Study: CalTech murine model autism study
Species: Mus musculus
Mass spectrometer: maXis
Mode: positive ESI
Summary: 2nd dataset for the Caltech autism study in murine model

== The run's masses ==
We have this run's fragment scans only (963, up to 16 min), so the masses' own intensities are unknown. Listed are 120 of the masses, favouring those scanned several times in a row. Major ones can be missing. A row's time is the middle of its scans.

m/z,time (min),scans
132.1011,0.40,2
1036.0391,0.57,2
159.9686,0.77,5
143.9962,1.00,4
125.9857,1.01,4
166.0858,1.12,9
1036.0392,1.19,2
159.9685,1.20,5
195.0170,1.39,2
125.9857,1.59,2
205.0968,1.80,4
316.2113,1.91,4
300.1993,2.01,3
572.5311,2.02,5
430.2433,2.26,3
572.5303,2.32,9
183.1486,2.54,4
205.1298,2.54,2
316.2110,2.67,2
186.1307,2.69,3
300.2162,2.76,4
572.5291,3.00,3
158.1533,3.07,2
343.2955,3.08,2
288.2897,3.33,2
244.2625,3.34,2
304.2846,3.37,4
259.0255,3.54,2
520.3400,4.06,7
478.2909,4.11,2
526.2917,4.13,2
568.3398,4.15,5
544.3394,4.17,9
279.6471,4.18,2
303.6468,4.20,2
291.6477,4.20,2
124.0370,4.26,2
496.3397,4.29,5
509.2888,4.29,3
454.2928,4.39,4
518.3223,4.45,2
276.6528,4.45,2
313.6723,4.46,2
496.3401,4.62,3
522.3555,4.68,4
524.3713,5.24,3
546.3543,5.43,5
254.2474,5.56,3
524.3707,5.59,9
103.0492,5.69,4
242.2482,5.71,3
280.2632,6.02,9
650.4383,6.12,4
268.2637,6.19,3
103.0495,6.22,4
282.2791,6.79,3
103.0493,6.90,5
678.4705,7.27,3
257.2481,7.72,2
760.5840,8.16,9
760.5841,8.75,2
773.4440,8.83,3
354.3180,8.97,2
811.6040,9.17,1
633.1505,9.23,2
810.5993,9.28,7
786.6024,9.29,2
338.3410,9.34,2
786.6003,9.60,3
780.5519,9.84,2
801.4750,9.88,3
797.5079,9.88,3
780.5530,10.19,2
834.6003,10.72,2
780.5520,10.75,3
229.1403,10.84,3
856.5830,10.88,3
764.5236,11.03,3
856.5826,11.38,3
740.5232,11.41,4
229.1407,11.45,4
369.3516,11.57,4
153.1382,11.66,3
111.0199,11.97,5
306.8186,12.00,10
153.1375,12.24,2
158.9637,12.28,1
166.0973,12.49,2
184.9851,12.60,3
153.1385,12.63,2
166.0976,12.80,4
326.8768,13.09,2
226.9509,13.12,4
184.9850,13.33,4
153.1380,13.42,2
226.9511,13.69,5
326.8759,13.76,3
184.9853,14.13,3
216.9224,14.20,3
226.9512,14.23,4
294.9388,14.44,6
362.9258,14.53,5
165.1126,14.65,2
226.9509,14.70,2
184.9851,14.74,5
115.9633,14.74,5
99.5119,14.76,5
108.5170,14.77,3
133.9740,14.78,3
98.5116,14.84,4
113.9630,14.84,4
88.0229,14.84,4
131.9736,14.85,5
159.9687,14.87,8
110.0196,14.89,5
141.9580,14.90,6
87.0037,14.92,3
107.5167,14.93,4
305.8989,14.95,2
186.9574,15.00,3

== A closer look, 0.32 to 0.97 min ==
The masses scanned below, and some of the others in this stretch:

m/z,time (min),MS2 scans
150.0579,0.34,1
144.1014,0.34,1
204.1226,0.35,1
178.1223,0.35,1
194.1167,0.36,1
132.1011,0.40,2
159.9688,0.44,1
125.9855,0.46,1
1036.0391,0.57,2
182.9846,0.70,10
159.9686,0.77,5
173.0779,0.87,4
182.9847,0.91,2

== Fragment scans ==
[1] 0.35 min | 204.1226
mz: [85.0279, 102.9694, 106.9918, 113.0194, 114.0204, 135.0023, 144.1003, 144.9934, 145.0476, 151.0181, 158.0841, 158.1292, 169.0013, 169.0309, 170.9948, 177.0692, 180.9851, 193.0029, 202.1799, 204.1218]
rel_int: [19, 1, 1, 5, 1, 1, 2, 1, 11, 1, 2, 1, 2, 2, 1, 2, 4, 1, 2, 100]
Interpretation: Composition C9H18NO4+; not identified further. This scan alone may not settle the call.

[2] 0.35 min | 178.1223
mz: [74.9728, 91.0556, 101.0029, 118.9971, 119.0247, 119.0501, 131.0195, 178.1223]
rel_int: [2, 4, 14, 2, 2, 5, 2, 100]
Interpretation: Best ion formula, uncertain: C11H16NO+. This scan alone may not settle the call.

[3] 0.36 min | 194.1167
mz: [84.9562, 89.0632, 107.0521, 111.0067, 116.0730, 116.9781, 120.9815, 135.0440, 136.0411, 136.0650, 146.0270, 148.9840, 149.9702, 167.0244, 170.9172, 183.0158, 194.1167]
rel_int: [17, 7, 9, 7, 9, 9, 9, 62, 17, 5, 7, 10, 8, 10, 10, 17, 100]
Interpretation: Composition C11H16NO2+; not identified further. This scan alone may not settle the call.

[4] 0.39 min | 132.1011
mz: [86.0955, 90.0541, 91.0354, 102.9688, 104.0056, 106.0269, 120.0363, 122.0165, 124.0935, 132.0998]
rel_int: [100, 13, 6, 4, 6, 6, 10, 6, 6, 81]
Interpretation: Precursor loses C3H6 to 90.0541, CH2O2 to 86.0955. Candidate ion formulas, none certain: C6H14NO2+ 0.37. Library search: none.

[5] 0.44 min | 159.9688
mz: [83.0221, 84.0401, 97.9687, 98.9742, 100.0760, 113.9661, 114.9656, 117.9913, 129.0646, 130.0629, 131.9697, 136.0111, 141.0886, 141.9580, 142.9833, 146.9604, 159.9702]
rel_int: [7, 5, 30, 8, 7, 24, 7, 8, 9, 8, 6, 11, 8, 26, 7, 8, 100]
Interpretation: Best ion formula, uncertain: C4H2NO4S+. This scan alone may not settle the call.

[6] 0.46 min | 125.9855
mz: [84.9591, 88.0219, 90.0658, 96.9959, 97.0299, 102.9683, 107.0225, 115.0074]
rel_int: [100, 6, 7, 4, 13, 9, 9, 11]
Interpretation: Likely calcium adduct ion: CaC3H4NO2+. Confidence 0.65.

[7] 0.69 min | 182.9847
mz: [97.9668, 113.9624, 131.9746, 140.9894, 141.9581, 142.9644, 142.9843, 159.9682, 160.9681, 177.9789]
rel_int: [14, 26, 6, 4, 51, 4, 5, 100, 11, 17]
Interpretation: Likely inorganic or metal-containing ion. Confidence 0.80.

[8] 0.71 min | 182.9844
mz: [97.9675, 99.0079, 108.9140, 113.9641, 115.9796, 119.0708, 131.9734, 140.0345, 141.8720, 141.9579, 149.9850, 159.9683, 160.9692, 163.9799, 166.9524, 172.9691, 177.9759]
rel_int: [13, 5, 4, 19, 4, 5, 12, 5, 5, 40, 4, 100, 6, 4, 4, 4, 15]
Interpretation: Likely inorganic or metal-containing ion. Confidence 0.80.

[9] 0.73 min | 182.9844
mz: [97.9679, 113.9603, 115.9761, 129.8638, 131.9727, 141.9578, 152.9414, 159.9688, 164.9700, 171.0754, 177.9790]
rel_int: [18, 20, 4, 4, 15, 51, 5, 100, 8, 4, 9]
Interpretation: Likely inorganic or metal-containing ion. Confidence 0.80.

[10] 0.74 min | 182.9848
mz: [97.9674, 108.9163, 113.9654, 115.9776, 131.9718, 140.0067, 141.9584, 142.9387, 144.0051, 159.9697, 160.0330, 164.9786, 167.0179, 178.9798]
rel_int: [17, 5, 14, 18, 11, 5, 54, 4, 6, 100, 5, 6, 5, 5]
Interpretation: Likely inorganic or metal-containing ion. Confidence 0.80.

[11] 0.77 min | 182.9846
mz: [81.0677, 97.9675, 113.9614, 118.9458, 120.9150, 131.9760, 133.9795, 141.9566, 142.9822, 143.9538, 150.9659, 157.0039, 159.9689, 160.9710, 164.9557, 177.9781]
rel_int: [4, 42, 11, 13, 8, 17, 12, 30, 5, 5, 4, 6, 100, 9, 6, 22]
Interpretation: Likely inorganic or metal-containing ion. Confidence 0.80.

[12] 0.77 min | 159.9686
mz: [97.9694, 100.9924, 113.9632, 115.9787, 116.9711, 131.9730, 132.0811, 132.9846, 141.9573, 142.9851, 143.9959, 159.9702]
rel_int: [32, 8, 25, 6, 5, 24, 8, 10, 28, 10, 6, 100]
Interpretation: Likely inorganic or metal-containing ion. Confidence 0.80.

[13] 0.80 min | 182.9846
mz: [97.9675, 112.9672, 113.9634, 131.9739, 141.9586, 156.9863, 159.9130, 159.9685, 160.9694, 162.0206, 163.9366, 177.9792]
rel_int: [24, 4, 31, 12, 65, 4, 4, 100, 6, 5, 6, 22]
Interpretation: Likely inorganic or metal-containing ion. Confidence 0.80.

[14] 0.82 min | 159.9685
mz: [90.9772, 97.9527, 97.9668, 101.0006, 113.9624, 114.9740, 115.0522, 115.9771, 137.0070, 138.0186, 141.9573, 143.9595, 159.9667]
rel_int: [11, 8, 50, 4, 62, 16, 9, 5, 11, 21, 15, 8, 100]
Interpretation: Precursor loses H2O to 141.9573, CH2O2 to 113.9624. No formula scored well. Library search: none.

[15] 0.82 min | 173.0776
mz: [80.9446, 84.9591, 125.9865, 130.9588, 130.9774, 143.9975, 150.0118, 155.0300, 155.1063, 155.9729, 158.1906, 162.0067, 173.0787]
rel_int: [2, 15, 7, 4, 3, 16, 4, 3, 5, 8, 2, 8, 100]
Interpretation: Likely inorganic or metal-containing ion. This scan alone may not settle the call. Confidence 0.68.

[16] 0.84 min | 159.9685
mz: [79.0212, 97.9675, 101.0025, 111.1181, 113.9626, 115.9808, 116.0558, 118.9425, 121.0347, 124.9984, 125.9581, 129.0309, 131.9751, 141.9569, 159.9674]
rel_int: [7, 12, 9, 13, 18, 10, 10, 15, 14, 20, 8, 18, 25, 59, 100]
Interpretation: Precursor loses H2O to 141.9569, CH2O2 to 113.9626. No formula scored well. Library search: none.

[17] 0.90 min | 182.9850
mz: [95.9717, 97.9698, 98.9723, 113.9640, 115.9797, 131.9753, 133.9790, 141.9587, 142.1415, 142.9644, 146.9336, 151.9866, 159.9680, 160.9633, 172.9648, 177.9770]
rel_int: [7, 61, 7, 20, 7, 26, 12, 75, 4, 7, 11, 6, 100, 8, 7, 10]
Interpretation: Likely inorganic or metal-containing ion. Confidence 0.80.

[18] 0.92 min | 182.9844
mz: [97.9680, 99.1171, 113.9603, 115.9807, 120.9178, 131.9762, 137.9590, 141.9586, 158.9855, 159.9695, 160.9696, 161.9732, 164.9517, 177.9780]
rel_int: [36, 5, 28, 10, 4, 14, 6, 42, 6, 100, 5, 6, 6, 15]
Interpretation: Likely inorganic or metal-containing ion. Confidence 0.80.

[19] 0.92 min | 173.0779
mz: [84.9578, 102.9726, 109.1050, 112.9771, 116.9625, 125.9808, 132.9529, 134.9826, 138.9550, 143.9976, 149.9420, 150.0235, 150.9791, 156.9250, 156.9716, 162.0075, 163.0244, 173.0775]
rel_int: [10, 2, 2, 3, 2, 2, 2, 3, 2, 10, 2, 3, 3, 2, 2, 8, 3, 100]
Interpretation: Likely inorganic or metal-containing ion. This scan alone may not settle the call. Confidence 0.73.

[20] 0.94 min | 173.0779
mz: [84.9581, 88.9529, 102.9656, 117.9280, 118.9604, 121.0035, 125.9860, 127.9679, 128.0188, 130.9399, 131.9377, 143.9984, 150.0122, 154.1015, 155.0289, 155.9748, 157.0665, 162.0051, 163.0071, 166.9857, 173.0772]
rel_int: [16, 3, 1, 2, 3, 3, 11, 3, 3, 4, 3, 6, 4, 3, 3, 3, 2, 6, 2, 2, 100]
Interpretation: Likely inorganic or metal-containing ion. This scan alone may not settle the call. Confidence 0.70.

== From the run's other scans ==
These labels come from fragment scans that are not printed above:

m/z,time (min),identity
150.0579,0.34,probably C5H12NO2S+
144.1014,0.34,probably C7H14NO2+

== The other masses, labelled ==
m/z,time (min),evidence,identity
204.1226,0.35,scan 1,probably C9H18NO4+
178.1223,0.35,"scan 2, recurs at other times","tentatively C11H16NO+ (perhaps background, or a peak's tail)"
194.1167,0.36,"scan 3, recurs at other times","probably C11H16NO2+ (perhaps background, or a peak's tail)"
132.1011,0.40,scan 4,unknown
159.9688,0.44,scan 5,tentatively C4H2NO4S+
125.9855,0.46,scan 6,probably a calcium adduct ion
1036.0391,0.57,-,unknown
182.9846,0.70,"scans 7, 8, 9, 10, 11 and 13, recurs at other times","probably an inorganic or metal-containing ion (perhaps background, or a peak's tail)"
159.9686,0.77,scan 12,probably an inorganic or metal-containing ion
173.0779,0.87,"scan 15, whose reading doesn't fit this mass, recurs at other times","unknown (perhaps background, or a peak's tail)"
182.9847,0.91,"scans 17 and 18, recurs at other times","probably an inorganic or metal-containing ion (perhaps background, or a peak's tail)"